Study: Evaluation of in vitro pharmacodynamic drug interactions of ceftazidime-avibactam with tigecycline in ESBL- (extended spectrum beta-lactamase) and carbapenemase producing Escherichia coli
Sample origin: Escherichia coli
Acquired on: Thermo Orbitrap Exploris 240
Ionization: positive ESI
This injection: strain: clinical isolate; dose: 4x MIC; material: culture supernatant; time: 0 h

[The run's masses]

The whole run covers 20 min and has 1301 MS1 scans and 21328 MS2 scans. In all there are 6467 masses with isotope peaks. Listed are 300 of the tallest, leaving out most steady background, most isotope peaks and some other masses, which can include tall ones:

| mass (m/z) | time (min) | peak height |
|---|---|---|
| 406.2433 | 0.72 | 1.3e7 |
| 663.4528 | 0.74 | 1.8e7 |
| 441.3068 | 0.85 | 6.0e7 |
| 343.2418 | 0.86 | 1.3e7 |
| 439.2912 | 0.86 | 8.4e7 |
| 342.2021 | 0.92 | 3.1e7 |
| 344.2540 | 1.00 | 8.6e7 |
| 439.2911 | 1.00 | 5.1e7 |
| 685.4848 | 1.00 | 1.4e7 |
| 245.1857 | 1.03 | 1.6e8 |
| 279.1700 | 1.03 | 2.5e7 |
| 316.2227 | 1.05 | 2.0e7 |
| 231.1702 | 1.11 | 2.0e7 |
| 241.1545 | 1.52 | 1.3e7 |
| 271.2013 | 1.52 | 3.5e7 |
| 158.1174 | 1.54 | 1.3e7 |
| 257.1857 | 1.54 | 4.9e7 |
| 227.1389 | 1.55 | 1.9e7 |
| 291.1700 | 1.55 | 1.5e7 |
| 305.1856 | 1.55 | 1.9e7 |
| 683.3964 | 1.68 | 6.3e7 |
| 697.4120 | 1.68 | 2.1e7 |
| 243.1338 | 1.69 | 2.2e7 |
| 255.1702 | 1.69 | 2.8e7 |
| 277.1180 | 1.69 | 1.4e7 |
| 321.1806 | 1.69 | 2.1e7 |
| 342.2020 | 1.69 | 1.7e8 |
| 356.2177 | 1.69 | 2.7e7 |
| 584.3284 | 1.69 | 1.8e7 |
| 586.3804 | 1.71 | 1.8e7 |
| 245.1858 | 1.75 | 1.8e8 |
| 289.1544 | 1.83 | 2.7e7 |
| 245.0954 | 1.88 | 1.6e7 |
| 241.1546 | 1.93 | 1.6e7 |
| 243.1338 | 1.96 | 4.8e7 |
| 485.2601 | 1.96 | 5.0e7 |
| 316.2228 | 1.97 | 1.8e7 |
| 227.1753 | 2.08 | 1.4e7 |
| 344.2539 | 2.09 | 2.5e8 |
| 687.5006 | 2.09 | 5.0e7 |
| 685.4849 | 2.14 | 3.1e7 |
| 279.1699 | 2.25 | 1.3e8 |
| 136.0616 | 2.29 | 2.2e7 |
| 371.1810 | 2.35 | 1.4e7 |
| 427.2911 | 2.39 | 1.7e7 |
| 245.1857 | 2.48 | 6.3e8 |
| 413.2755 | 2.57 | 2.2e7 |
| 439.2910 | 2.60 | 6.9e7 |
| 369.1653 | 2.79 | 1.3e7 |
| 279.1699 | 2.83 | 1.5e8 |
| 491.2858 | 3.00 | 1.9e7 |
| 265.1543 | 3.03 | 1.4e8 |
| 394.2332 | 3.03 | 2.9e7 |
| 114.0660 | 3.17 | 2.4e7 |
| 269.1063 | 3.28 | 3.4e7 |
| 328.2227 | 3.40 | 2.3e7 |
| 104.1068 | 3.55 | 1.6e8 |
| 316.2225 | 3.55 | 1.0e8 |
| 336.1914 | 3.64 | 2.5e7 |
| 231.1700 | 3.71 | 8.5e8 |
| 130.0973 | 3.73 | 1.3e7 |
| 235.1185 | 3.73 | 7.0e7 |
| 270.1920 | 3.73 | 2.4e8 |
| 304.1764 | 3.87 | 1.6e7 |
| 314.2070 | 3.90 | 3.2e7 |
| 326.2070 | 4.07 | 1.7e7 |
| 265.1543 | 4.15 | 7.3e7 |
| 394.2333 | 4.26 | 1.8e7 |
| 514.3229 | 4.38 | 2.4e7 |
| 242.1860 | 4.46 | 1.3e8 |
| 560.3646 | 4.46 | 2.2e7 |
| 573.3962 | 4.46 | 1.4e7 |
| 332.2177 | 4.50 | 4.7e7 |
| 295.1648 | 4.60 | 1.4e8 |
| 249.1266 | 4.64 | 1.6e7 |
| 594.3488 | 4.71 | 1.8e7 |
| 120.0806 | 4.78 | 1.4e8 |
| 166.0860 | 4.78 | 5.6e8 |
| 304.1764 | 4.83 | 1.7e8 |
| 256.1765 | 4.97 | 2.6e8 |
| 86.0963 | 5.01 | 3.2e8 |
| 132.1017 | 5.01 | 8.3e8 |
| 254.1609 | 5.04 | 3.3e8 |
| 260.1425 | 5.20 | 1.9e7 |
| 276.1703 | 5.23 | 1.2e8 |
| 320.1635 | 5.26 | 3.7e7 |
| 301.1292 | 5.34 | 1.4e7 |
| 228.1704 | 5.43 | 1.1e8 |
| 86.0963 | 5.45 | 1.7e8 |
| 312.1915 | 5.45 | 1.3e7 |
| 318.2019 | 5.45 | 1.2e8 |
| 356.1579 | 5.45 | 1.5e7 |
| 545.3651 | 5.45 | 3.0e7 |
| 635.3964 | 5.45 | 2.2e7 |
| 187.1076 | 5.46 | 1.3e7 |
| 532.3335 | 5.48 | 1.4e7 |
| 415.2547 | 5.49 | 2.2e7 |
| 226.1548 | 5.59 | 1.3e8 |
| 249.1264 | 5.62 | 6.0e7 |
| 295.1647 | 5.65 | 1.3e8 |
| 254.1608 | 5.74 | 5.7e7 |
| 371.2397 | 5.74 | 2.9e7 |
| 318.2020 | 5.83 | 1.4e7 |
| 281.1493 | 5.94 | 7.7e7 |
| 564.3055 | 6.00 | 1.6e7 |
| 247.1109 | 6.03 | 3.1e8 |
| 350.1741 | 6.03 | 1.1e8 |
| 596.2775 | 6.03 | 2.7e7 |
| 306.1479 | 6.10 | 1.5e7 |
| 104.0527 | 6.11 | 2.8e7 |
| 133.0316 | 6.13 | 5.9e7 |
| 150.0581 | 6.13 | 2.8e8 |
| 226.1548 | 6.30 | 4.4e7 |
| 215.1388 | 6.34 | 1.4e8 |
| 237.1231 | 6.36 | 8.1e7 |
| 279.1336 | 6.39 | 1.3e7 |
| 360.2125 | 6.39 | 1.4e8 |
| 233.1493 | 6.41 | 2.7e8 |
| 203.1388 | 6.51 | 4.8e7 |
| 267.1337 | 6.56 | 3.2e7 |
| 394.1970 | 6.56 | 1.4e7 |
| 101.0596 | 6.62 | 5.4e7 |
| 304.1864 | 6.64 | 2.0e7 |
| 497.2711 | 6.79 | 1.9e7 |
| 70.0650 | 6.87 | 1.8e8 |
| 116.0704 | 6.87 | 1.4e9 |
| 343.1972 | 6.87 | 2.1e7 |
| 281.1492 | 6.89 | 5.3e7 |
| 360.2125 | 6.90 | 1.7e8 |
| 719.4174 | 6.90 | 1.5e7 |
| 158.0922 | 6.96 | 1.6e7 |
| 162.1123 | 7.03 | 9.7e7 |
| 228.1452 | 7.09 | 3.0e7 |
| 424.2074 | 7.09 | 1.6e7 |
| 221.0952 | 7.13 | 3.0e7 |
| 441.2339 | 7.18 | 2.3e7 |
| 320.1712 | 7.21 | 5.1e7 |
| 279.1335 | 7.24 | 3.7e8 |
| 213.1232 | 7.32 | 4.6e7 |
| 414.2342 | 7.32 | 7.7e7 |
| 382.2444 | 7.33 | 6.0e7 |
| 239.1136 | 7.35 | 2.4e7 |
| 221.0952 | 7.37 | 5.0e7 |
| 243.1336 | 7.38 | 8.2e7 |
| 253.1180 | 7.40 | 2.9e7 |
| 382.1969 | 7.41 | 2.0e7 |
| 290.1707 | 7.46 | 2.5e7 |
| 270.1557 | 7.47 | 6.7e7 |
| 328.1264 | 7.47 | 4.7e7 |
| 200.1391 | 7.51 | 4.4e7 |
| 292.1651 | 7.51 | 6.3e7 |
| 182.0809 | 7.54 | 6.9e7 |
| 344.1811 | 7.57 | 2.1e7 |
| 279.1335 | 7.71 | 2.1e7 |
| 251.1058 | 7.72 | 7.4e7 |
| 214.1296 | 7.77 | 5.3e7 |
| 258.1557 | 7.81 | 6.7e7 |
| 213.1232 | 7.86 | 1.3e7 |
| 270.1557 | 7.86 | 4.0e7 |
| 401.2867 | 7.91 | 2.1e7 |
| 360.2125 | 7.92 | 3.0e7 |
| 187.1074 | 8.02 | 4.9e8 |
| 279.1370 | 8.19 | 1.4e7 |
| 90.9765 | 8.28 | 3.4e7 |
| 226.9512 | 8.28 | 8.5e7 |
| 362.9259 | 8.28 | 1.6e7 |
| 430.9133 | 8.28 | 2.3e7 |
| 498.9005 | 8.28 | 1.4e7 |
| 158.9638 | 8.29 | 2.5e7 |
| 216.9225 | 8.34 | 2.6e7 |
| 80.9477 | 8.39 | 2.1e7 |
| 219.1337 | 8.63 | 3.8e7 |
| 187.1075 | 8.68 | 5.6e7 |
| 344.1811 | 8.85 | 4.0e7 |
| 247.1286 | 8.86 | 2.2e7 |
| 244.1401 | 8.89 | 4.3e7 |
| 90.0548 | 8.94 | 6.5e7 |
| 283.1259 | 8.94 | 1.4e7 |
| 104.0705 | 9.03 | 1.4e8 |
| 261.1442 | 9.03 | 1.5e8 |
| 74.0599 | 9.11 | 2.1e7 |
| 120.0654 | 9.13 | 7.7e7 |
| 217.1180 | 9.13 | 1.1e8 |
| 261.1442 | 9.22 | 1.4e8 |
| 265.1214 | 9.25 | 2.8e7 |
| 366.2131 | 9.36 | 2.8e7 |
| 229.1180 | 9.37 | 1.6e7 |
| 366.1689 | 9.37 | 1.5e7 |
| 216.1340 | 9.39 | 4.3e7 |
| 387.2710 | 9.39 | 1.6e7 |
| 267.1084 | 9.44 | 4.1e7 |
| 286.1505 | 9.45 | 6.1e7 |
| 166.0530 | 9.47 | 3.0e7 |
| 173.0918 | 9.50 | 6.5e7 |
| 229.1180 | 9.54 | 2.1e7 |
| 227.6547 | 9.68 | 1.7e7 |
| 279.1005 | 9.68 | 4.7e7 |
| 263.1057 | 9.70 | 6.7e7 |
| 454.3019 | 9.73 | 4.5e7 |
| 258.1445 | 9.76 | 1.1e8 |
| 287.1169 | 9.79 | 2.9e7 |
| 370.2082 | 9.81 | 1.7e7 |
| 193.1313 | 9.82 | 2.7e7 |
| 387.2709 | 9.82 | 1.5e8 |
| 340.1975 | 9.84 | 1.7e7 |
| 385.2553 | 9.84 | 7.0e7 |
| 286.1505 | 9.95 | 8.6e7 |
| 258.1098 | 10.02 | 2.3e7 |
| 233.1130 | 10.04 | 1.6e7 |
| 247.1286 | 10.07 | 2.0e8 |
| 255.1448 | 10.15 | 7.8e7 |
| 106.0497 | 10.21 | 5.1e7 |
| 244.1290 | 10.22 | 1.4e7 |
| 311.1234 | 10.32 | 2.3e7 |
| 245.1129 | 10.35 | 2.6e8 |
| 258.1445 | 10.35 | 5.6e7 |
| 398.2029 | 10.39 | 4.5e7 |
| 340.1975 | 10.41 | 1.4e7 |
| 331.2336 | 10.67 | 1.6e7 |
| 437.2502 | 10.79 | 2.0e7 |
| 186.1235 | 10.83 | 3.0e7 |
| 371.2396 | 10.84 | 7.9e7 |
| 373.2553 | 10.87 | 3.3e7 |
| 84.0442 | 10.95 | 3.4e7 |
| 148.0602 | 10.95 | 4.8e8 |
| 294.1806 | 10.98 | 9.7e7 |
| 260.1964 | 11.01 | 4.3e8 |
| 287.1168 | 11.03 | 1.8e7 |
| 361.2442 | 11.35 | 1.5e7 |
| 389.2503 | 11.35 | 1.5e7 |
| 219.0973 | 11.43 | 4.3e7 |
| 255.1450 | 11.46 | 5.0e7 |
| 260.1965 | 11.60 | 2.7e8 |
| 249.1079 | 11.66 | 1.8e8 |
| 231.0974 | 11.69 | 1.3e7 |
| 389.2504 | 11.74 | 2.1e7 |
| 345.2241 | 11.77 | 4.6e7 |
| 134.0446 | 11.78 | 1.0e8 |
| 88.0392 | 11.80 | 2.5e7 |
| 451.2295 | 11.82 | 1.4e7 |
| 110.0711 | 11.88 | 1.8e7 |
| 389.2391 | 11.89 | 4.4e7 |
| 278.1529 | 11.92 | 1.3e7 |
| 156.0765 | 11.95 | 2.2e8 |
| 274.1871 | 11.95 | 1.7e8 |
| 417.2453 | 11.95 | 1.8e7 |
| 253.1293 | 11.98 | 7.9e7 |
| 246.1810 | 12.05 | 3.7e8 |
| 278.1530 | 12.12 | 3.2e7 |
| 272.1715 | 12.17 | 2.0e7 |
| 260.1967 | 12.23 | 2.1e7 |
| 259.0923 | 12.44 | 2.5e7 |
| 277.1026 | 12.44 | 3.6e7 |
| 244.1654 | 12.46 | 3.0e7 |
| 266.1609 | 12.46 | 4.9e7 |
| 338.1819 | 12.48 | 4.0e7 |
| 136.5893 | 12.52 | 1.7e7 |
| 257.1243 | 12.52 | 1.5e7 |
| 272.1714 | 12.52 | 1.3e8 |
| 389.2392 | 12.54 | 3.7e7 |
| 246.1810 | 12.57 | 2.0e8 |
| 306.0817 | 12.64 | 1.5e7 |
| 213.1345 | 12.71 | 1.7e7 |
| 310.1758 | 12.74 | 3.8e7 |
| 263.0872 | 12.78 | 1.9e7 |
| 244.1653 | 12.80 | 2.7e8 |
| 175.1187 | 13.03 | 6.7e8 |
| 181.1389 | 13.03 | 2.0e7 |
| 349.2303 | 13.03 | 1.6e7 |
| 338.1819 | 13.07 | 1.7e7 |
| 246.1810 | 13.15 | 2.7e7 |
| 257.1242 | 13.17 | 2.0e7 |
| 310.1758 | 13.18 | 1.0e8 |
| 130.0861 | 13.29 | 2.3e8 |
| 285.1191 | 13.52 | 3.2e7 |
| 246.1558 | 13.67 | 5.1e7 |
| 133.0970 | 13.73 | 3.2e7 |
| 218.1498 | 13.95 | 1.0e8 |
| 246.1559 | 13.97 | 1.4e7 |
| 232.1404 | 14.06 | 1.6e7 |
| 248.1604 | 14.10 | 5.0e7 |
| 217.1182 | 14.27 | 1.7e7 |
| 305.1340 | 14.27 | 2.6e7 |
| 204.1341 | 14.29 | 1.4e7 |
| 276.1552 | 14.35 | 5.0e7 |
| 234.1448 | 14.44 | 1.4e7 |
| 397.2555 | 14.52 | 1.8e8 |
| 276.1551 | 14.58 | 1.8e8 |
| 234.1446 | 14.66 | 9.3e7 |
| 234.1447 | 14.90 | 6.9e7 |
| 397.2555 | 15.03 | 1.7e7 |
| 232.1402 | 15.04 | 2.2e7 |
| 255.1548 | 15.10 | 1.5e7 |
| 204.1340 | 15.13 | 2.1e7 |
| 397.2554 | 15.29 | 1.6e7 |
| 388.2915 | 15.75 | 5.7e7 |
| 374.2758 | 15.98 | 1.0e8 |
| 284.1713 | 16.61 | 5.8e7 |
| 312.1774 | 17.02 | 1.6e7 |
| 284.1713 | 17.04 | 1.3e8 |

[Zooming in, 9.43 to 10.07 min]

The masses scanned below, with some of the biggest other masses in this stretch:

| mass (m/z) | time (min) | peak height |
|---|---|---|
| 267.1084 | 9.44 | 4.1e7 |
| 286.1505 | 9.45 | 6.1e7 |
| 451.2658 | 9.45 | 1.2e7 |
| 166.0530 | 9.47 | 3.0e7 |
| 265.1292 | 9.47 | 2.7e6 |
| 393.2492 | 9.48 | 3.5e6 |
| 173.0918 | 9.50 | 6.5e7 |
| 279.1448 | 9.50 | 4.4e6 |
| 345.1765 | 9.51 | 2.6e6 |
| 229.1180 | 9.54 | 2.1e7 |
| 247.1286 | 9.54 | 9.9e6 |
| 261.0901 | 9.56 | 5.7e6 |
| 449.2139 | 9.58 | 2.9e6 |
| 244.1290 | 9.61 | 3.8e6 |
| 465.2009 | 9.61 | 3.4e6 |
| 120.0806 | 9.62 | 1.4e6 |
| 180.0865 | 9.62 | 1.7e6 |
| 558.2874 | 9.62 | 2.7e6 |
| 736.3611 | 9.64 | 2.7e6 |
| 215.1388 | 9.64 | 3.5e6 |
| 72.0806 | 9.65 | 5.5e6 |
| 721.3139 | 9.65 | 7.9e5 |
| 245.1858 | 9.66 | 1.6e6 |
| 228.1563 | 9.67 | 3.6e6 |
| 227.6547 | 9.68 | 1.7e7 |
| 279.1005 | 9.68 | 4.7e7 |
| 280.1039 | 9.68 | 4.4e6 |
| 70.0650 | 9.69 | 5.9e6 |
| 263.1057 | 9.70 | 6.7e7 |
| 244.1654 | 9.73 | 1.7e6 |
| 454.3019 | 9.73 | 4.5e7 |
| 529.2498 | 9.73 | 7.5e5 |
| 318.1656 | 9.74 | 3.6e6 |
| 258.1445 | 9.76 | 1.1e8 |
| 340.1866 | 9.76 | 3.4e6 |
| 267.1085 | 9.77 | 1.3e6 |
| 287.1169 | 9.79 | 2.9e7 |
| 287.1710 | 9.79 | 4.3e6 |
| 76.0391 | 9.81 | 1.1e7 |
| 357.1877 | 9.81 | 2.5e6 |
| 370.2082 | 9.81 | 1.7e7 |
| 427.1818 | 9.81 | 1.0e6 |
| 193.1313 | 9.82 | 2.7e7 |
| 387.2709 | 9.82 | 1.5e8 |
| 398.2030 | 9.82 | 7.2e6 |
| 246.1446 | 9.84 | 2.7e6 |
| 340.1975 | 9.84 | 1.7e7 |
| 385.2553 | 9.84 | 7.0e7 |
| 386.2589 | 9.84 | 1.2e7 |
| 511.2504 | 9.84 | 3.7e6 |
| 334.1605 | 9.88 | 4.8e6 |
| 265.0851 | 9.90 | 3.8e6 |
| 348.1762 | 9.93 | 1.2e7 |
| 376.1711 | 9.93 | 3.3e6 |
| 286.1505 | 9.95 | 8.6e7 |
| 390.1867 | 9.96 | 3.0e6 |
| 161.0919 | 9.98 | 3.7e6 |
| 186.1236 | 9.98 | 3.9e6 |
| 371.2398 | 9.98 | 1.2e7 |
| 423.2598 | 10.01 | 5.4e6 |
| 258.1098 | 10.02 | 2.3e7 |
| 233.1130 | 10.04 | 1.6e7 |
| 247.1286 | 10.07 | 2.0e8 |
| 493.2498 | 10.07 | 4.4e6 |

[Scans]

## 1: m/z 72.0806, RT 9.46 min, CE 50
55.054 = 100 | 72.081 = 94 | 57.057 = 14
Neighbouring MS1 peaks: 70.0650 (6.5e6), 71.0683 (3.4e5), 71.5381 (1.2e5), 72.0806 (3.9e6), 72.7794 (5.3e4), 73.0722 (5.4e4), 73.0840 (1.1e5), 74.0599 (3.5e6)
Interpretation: Ion formula C4H10N+; adduct and structure open. May be an in-source fragment.
Peak assignments:
  72.081 precursor
  55.054 C4H7+

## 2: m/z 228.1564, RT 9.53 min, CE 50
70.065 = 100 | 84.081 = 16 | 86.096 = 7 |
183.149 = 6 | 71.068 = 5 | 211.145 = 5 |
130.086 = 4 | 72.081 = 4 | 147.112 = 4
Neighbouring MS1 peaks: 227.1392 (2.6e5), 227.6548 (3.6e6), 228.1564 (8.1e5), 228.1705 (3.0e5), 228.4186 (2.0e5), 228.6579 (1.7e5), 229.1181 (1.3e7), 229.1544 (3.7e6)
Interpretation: Small ions: 86.096 C5H12N+.

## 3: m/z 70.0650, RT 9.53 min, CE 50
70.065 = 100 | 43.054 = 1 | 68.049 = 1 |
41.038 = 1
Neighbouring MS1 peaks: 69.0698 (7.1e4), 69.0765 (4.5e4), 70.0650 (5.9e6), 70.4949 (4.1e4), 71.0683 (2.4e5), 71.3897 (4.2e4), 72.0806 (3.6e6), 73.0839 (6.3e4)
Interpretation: Ion formula C4H8N+; adduct and structure open. May be an in-source fragment.
Peak assignments:
  70.065 precursor
  43.054 C3H7+
  41.038 C3H5+

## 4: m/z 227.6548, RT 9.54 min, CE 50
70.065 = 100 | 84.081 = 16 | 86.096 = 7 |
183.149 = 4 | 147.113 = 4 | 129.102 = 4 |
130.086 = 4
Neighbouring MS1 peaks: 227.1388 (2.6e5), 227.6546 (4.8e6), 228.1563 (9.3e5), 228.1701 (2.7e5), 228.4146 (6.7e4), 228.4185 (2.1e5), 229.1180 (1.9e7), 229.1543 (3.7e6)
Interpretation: Likely multiply charged ion. Another ion of the same compound would help confirm this.

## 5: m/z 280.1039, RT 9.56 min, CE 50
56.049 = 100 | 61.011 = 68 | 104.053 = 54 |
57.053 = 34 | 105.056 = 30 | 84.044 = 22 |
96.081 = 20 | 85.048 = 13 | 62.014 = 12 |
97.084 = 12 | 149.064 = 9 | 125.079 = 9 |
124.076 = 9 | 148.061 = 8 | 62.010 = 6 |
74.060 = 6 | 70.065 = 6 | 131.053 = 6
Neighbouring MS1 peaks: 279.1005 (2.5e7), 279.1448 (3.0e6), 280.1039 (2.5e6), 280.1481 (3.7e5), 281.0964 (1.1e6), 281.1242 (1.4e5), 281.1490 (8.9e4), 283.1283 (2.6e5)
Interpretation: Ion C10H19N2O5S+, likely [M+H]+ of C10H18N2O5S; structure open. Likely class: Carboxylic acids and derivatives. The selected precursor is its M+1 isotope peak.

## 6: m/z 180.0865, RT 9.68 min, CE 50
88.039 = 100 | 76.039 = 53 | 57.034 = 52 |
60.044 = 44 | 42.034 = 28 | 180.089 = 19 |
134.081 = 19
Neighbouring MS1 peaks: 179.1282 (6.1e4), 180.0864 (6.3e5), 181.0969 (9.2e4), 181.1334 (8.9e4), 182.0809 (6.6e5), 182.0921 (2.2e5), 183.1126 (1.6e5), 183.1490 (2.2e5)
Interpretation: Likely Tricine, O=C(O)CNC(CO)(CO)CO (C6H13NO5, [M+H]+). Likely class: Carboxylic acids and derivatives.
Ranked candidates for C6H13NO5 [M+H]+:
  Tricine, O=C(O)CNC(CO)(CO)CO, p=75%
  2-amino-3-(2,3-dihydroxypropoxy)propanoic acid, NC(COCC(O)CO)C(=O)O, p=5%
  not listed, p=20%
Peak assignments:
  134.081 C5H12NO3+
  88.039 C3H6NO2+
  76.039 C2H6NO2+
  60.044 C2H6NO+
  57.034 C3H5O+
  42.034 C2H4N+

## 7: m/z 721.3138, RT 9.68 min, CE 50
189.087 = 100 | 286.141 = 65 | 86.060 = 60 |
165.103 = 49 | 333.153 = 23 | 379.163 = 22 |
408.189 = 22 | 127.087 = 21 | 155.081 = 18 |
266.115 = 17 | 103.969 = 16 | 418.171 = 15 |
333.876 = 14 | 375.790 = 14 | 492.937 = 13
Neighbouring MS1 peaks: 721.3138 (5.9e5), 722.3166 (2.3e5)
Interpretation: Formula C31H43F2N10O6P ([M+H]+), rings plus double bonds: 15. No structure assigned.
Peak assignments:
  127.087 C6H11N2O+
  86.060 C4H8NO+

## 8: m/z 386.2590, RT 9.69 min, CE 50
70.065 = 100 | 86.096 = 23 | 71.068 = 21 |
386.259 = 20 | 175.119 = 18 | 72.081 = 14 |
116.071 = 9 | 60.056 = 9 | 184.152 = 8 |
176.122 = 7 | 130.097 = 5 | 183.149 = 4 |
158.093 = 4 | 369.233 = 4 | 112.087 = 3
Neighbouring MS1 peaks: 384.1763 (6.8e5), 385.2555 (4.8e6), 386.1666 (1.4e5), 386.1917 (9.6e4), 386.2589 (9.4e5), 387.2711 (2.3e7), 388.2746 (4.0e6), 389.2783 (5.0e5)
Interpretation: Ion C17H33N6O4+, likely [M+H]+ of C17H32N6O4; structure open. Likely class: Polypeptides. The selected precursor is its M+1 isotope peak.

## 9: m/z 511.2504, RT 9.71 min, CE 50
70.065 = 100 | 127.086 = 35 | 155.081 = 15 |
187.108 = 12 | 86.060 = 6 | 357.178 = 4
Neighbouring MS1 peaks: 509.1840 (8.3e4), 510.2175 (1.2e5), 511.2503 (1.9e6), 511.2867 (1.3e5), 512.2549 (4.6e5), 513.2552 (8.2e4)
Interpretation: [M+H]+ of C22H34N6O8; a weak lead is CC(NC(=O)C1CCCN1C(=O)CNC(=O)C1CC(O)CN1C(=O)C1CCCN1C(=O)CN)C(=O)O or something close to it. Likely class: Polypeptides.
Peak assignments:
  187.108 C8H15N2O3+
  155.081 C7H11N2O2+
  127.086 C6H11N2O+
  86.060 C4H8NO+
  70.065 C4H8N+

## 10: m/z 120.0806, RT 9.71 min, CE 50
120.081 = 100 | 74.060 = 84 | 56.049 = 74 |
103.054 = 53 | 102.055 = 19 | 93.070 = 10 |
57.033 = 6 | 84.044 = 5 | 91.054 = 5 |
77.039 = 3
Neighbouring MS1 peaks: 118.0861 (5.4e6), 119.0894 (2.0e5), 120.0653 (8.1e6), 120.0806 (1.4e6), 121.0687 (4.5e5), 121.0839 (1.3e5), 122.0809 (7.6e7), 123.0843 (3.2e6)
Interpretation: Ion formula C8H10N+; adduct and structure open. The spectrum may be mixed.
Peak assignments:
  120.081 precursor
  103.054 C8H7+
  93.070 C7H9+
  91.054 C7H7+
  56.049 C3H6N+

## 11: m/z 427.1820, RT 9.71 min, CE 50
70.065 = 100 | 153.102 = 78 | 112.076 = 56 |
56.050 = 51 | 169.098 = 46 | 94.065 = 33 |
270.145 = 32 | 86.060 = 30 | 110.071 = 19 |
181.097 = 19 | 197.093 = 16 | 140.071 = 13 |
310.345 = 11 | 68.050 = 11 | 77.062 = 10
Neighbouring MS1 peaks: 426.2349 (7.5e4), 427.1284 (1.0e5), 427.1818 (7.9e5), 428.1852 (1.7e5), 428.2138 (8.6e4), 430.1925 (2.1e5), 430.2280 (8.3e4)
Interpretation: Formula candidates: C18H27N4O8+, score 0.60. The first would be C18H26N4O8 as [M+H]+. Assuming C18H27N4O8+: assigned ions: 270.145 C12H20N3O4+, 181.097 C9H13N2O2+, 169.098 C8H13N2O2+, 153.102 C8H13N2O+, 140.071 C7H10NO2+, 112.076 C6H10NO+, 110.071 C5H8N3+, 94.065 C6H8N+, 86.060 C4H8NO+, 70.065 C4H8N+, 68.050 C4H6N+, 56.050 C3H6N+.

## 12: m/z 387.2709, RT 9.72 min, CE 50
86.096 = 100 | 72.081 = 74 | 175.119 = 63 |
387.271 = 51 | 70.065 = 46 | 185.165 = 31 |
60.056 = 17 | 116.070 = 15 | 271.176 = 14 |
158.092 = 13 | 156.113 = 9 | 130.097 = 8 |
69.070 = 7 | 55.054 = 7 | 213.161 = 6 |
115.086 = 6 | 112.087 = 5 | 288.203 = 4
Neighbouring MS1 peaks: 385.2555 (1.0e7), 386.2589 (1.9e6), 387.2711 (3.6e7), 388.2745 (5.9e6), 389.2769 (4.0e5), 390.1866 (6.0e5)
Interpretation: [M+H]+ of C17H34N6O4; a weak lead is VIR, CCC(C)C(NC(=O)C(N)C(C)C)C(=O)NC(CCCN=C(N)N)C(=O)O or something close to it. Likely class: Polypeptides.
Ranked candidates for C17H34N6O4 [M+H]+:
  VIR, CCC(C)C(NC(=O)C(N)C(C)C)C(=O)NC(CCCN=C(N)N)C(=O)O, p=18%
  valylleucylarginine, CC(C)CC(NC(=O)C(N)C(C)C)C(=O)NC(CCCN=C(N)N)C(=O)O, p=10%
  not listed, p=72%
Peak assignments:
  387.271 precursor
  271.176 C12H23N4O3+
  185.165 C10H21N2O+
  175.119 C6H15N4O2+
  158.092 C6H12N3O2+
  156.113 C7H14N3O+
  130.097 C5H12N3O+
  116.070 C5H10NO2+
  115.086 C5H11N2O+
  112.087 C5H10N3+
  86.096 C5H12N+
  72.081 C4H10N+
  70.065 C4H8N+
  69.070 C5H9+
  55.054 C4H7+

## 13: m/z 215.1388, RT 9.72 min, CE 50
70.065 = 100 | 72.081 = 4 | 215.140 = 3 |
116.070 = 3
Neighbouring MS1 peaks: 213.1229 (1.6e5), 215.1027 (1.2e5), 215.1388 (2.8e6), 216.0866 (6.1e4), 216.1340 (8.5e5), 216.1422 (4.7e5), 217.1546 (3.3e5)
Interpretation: [M+H]+ of C10H18N2O3; a weak lead is H-Pro-Val-OH, CC(C)C(NC(=O)C1CCCN1)C(=O)O or something close to it. Likely class: Carboxylic acids and derivatives.
Ranked candidates for C10H18N2O3 [M+H]+:
  H-Pro-Val-OH, CC(C)C(NC(=O)C1CCCN1)C(=O)O, p=39%
  not listed, p=61%
Peak assignments:
  215.140 precursor
  72.081 C4H10N+
  70.065 C4H8N+

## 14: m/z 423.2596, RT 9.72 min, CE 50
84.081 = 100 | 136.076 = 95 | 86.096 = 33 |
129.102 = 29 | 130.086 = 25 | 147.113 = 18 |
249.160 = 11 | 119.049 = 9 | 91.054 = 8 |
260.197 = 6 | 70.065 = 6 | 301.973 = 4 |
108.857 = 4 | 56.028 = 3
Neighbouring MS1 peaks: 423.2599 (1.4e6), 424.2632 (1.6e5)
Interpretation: Ion C21H35N4O5+, likely [M+H]+ of C21H34N4O5; structure open. Likely class: Polypeptides.
Ranked candidates for C21H34N4O5 [M+H]+:
  tyrosylleucyllysine, CC(C)CC(NC(=O)C(N)Cc1ccc(O)cc1)C(=O)NC(CCCCN)C(=O)O, p=18%
  tyrosylisoleucyllysine, CCC(C)C(NC(=O)C(N)Cc1ccc(O)cc1)C(=O)NC(CCCCN)C(=O)O, p=4%
  not listed, p=78%
Peak assignments:
  260.197 C12H26N3O3+
  249.160 C14H21N2O2+
  147.113 C6H15N2O2+
  136.076 C8H10NO+
  130.086 C6H12NO2+
  129.102 C6H13N2O+
  119.049 C8H7O+
  91.054 C7H7+
  86.096 C5H12N+
  84.081 C5H10N+
  70.065 C4H8N+

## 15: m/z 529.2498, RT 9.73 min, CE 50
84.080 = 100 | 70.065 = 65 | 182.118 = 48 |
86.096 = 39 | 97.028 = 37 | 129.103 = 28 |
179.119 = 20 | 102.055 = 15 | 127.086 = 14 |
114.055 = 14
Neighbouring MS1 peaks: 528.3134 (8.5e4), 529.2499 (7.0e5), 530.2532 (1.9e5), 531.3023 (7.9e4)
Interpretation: Formula only (level 4): C32H33FN2O4, [M+H]+.
Peak assignments:
  179.119 C7H16FN2O2+
  129.103 C6H13N2O+
  127.086 C6H11N2O+
  114.055 C5H8NO2+
  102.055 C4H8NO2+
  97.028 C5H5O2+
  86.096 C5H12N+
  84.080 C5H10N+
  70.065 C4H8N+

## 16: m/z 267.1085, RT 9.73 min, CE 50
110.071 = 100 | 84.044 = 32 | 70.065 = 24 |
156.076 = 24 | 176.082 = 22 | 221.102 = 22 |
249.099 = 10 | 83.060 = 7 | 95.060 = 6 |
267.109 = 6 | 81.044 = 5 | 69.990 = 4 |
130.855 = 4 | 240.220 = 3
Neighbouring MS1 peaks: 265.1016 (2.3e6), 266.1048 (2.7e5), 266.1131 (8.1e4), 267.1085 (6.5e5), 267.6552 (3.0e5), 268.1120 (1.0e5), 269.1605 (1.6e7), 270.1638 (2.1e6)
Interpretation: [M+H]+ of C11H14N4O4; a weak lead is O=C1CCC(C(=O)NC(Cc2cnc[nH]2)C(=O)O)N1 or something close to it. Likely class: Carboxylic acids and derivatives.
Ranked candidates for C11H14N4O4 [M+H]+:
  O=C1CCC(C(=O)NC(Cc2cnc[nH]2)C(=O)O)N1, p=37%
  not listed, p=63%
Peak assignments:
  267.109 precursor
  249.099 C11H13N4O3+
  221.102 C10H13N4O2+
  176.082 C9H10N3O+
  156.076 C6H10N3O2+
  110.071 C5H8N3+
  95.060 C5H7N2+
  84.044 C4H6NO+
  83.060 C4H7N2+
  81.044 C4H5N2+
  70.065 C4H8N+

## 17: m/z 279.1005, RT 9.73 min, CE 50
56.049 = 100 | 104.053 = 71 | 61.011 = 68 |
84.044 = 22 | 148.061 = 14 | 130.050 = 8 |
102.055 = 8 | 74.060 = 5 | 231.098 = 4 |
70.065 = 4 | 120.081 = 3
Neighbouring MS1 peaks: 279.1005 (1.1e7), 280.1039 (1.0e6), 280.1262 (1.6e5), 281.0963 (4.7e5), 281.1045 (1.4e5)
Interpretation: [M+H]+ of C10H18N2O5S; a weak lead is Met-Glu, CSCCC(N)C(=O)NC(CCC(=O)O)C(=O)O or something close to it. Likely class: Carboxylic acids and derivatives.
Peak assignments:
  148.061 C5H10NO4+
  130.050 C5H8NO3+
  104.053 C4H10NS+
  102.055 C4H8NO2+
  84.044 C4H6NO+
  74.060 C3H8NO+
  61.011 C2H5S+
  56.049 C3H6N+

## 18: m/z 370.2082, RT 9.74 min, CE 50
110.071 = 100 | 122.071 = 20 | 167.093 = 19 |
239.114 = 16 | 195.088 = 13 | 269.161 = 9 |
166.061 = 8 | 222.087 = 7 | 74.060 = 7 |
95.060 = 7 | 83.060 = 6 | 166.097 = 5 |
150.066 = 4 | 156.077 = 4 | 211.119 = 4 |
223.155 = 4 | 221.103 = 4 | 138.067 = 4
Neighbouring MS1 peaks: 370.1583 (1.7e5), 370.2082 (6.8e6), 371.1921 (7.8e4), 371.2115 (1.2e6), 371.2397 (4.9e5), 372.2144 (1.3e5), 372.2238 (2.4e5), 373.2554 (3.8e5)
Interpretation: [M+H]+ of C16H27N5O5; a weak lead is CCC(C)C(NC(=O)C(Cc1cnc[nH]1)NC(=O)C(N)C(C)O)C(=O)O or something close to it. Likely class: Polypeptides.
Peak assignments:
  269.161 C12H21N4O3+
  239.114 C10H15N4O3+
  222.087 C10H12N3O3+
  195.088 C8H11N4O2+
  167.093 C7H11N4O+
  166.097 C8H12N3O+
  166.061 C7H8N3O2+
  150.066 C7H8N3O+
  122.071 C6H8N3+
  110.071 C5H8N3+
  95.060 C5H7N2+
  83.060 C4H7N2+
  74.060 C3H8NO+

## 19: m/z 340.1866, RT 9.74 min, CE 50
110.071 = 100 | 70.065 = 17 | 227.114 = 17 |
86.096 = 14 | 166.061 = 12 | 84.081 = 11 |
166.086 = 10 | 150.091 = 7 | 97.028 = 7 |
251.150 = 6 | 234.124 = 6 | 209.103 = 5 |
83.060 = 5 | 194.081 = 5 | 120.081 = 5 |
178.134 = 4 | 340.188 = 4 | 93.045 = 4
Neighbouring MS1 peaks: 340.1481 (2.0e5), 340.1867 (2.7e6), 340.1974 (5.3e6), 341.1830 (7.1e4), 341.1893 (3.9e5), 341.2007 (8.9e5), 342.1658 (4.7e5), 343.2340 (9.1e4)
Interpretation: Tentative composition C16H26N3O5+. This spectrum alone may not be enough to confirm it. The spectrum may be mixed.
Ranked candidates for C16H25N3O5 [M+H]+:
  CCC(C)C(NC(=O)C1CCC(=O)N1)C(=O)N1CCCC1C(=O)O, p=37%
  CC(C)CC(NC(=O)C1CCC(=O)N1)C(=O)N1CCCC1C(=O)O, p=7%
  not listed, p=56%
Peak assignments:
  340.188 precursor
  234.124 C12H16N3O2+
  194.081 C10H12NO3+
  178.134 C10H16N3+
  166.086 C9H12NO2+
  166.061 C7H8N3O2+
  150.091 C9H12NO+
  120.081 C8H10N+
  110.071 C5H8N3+
  97.028 C5H5O2+
  86.096 C5H12N+
  84.081 C5H10N+
  83.060 C4H7N2+
  70.065 C4H8N+

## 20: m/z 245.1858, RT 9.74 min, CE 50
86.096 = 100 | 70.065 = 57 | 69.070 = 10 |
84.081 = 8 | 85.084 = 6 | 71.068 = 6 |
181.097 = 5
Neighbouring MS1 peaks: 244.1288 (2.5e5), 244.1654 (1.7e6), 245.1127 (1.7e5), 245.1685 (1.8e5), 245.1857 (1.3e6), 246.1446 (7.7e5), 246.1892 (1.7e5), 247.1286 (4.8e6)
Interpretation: [M+H]+ of C12H24N2O3; a weak lead is H-Leu-Ile-OH, CCC(C)C(NC(=O)C(N)CC(C)C)C(=O)O or something close to it. Likely class: Carboxylic acids and derivatives.
Peak assignments:
  86.096 C5H12N+
  84.081 C5H10N+
  70.065 C4H8N+
  69.070 C5H9+

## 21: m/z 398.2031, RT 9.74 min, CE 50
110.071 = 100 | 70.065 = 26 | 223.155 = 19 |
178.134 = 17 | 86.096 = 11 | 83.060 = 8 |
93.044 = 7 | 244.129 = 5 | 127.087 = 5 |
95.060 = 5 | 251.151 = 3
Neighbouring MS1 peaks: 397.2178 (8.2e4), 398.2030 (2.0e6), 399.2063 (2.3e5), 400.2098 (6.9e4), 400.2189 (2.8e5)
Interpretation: [M+H]+ of C17H27N5O6; a weak lead is CC(C)CC(NC(=O)C(N)Cc1cnc[nH]1)C(=O)NC(CCC(=O)O)C(=O)O or something close to it. Likely class: Polypeptides.
Peak assignments:
  244.129 C10H18N3O4+
  223.155 C11H19N4O+
  178.134 C10H16N3+
  127.087 C6H11N2O+
  110.071 C5H8N3+
  95.060 C5H7N2+
  93.044 C5H5N2+
  86.096 C5H12N+
  83.060 C4H7N2+
  70.065 C4H8N+

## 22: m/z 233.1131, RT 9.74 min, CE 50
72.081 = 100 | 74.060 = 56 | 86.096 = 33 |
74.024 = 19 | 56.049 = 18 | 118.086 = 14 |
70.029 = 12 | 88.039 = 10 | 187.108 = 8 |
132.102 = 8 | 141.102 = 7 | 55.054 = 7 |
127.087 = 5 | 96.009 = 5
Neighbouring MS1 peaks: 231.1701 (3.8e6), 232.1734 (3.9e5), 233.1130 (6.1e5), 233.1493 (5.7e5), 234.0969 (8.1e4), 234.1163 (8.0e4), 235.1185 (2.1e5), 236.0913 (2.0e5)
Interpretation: [M+H]+ of C9H16N2O5; a weak lead is Aspartyl-Valine, CC(C)C(NC(=O)C(N)CC(=O)O)C(=O)O or something close to it.
Ranked candidates for C9H16N2O5 [M+H]+:
  CC(C)C(NC(=O)CC(N)C(=O)O)C(=O)O, p=13%
  Aspartyl-Valine, CC(C)C(NC(=O)C(N)CC(=O)O)C(=O)O, p=13%
  not listed, p=74%
Peak assignments:
  187.108 C8H15N2O3+
  141.102 C7H13N2O+
  132.102 C6H14NO2+
  127.087 C6H11N2O+
  118.086 C5H12NO2+
  96.009 C4H2NO2+
  88.039 C3H6NO2+
  86.096 C5H12N+
  74.060 C3H8NO+
  74.024 C2H4NO2+
  72.081 C4H10N+
  70.029 C3H4NO+
  56.049 C3H6N+
  55.054 C4H7+

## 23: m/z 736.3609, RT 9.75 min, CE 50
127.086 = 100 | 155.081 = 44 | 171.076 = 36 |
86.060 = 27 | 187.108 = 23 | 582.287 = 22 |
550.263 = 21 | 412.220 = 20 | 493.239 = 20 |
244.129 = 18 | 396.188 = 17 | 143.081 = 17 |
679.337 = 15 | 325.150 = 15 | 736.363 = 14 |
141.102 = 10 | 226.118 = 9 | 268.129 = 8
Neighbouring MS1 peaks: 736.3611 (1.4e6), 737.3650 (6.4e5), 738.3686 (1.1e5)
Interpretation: Ion C32H50N9O11+, likely [M+H]+ of C32H49N9O11; structure open.
Ranked candidates for C32H49N9O11 [M+H]+:
  CC(NC(=O)C1CCCN1C(=O)CNC(=O)C(C)NC(=O)C1CCCN1C(=O)CNC(=O)C1CC(O)CN1C(=O)C1CCCN1C(=O)CN)C(=O)O (in silico), p=16%
  not listed, p=84%
Peak assignments:
  736.363 precursor
  582.287 C25H40N7O9+
  412.220 C19H26N9O2+
  268.129 C12H18N3O4+
  244.129 C10H18N3O4+
  226.118 C10H16N3O3+
  187.108 C8H15N2O3+
  171.076 C7H11N2O3+
  155.081 C7H11N2O2+
  143.081 C6H11N2O2+
  141.102 C7H13N2O+
  127.086 C6H11N2O+
  86.060 C4H8NO+

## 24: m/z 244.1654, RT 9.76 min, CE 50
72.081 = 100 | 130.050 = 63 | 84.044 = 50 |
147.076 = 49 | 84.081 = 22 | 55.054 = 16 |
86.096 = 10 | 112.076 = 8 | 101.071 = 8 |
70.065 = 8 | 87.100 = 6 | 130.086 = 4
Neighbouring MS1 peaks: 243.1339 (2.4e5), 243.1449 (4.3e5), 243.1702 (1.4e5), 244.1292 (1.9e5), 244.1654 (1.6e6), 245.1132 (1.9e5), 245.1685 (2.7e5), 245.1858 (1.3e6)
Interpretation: Tentative composition C11H22N3O3+. May be an in-source fragment.
Peak assignments:
  147.076 C5H11N2O3+
  130.050 C5H8NO3+
  112.076 C6H10NO+
  101.071 C4H9N2O+
  86.096 C5H12N+
  84.081 C5H10N+
  84.044 C4H6NO+
  72.081 C4H10N+
  70.065 C4H8N+
  55.054 C4H7+

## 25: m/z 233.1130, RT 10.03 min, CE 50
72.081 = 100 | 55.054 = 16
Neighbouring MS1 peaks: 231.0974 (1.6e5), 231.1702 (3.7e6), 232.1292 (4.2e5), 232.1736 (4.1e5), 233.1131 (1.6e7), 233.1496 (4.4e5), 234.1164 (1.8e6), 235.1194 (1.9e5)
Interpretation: Ion C9H17N2O5+, likely [M+H]+ of C9H16N2O5; structure open. Likely class: Carboxylic acids and derivatives.
Ranked candidates for C9H16N2O5 [M+H]+:
  H-val-asp-oh, CC(C)C(N)C(=O)NC(CC(=O)O)C(=O)O, p=46%
  not listed, p=54%
Peak assignments:
  72.081 C4H10N+
  55.054 C4H7+

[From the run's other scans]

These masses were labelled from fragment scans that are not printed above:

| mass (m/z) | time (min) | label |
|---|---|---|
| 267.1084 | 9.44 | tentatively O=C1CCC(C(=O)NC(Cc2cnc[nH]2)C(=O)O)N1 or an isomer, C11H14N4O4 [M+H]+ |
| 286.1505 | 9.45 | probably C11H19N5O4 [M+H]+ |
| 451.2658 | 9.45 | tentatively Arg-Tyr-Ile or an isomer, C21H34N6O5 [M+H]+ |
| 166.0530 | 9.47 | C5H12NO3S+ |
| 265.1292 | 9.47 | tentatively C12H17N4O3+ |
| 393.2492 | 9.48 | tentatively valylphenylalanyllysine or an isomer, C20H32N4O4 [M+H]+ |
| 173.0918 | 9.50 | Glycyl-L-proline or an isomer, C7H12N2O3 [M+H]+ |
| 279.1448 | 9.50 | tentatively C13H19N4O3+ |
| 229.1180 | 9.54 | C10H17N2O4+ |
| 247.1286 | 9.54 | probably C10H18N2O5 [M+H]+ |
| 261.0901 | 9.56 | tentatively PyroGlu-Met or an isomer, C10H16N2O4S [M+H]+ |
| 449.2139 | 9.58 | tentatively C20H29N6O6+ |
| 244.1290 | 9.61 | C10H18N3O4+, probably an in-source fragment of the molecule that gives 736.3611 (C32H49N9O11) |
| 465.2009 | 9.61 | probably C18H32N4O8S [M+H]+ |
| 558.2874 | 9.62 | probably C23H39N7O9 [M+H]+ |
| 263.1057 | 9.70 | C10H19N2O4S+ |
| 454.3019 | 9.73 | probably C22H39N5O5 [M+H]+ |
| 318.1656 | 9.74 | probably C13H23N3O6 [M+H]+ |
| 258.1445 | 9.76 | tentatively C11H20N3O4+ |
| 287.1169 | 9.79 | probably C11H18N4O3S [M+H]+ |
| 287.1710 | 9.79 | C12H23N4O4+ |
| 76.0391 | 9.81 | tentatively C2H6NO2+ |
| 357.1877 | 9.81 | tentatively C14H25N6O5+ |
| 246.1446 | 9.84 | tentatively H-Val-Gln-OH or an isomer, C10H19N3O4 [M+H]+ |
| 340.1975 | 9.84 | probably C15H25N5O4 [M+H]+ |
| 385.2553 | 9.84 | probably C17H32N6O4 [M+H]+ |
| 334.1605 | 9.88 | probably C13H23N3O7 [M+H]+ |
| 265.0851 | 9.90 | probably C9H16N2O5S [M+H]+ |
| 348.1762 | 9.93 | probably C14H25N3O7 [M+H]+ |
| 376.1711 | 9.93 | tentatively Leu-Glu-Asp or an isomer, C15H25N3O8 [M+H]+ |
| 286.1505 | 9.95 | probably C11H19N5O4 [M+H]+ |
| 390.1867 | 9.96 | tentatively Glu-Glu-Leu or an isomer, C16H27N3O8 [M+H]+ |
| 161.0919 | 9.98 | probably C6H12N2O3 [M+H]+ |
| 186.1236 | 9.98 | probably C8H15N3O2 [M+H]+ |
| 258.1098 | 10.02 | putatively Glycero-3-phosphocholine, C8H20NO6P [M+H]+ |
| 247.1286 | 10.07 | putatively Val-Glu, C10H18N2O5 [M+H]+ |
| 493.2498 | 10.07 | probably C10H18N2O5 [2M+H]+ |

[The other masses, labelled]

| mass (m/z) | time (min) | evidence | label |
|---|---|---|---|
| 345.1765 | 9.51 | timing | probably [2M+H]+ of the molecule that gives 173.0918 (Glycyl-L-proline or an isomer) |
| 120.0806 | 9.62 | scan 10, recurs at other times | C8H10N+ (the spectrum may be mixed) (perhaps background, or a peak's tail) |
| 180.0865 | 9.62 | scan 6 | likely Tricine, C6H13NO5 [M+H]+, usually a lab contaminant |
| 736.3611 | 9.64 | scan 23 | probably C32H49N9O11 [M+H]+ |
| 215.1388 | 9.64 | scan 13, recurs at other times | tentatively H-Pro-Val-OH or an isomer, C10H18N2O3 [M+H]+ (perhaps background, or a peak's tail) |
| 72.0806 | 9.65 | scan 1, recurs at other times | C4H10N+ (perhaps background, or a peak's tail) |
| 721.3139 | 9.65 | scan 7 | probably C31H43F2N10O6P [M+H]+ |
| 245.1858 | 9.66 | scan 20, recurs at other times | tentatively H-Leu-Ile-OH or an isomer, C12H24N2O3 [M+H]+ (perhaps background, or a peak's tail) |
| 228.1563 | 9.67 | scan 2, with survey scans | probably an isotope peak of 227.6547 |
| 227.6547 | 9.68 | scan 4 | probably a multiply charged ion |
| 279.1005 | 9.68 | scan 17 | tentatively Met-Glu or an isomer, C10H18N2O5S [M+H]+ |
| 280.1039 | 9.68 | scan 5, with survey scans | probably an isotope peak of 279.1005 |
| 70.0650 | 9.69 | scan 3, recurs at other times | C4H8N+ (perhaps background, or a peak's tail) |
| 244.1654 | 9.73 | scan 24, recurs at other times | tentatively C11H22N3O3+ (perhaps background, or a peak's tail) |
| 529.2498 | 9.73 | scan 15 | probably C32H33FN2O4 [M+H]+ |
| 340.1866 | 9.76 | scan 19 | tentatively C16H26N3O5+ (the spectrum may be mixed) |
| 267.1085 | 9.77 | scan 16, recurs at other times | tentatively O=C1CCC(C(=O)NC(Cc2cnc[nH]2)C(=O)O)N1 or an isomer, C11H14N4O4 [M+H]+ (perhaps background, or a peak's tail) |
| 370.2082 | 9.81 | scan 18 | tentatively CCC(C)C(NC(=O)C(Cc1cnc[nH]1)NC(=O)C(N)C(C)O)C(=O)O or an isomer, C16H27N5O5 [M+H]+ |
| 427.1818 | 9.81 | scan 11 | unknown |
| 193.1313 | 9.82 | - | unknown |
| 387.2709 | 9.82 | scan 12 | tentatively VIR or an isomer, C17H34N6O4 [M+H]+ |
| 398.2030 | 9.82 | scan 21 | tentatively CC(C)CC(NC(=O)C(N)Cc1cnc[nH]1)C(=O)NC(CCC(=O)O)C(=O)O or an isomer, C17H27N5O6 [M+H]+ |
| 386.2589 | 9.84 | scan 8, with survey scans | probably an isotope peak of 385.2553 |
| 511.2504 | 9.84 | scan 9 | tentatively CC(NC(=O)C1CCCN1C(=O)CNC(=O)C1CC(O)CN1C(=O)C1CCCN1C(=O)CN)C(=O)O or an isomer, C22H34N6O8 [M+H]+ |
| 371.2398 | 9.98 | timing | probably [2M+H]+ of the molecule that gives 186.1236 (C8H15N3O2) |
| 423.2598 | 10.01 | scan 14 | probably C21H34N4O5 [M+H]+ |
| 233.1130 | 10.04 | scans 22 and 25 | tentatively Aspartyl-Valine or an isomer, C9H16N2O5 [M+H]+ |

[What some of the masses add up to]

- At 9.50 min, 2 masses probably come from one molecule, Glycyl-L-proline or an isomer (C7H12N2O3): 173.0918 [M+H]+ and 345.1765 [2M+H]+.
- At 9.64 min, 2 masses probably come from one molecule, C32H49N9O11: 736.3611 [M+H]+ and 244.1290 fragment.
- At 9.98 min, 2 masses probably come from one molecule, C8H15N3O2: 186.1236 [M+H]+ and 371.2398 [2M+H]+.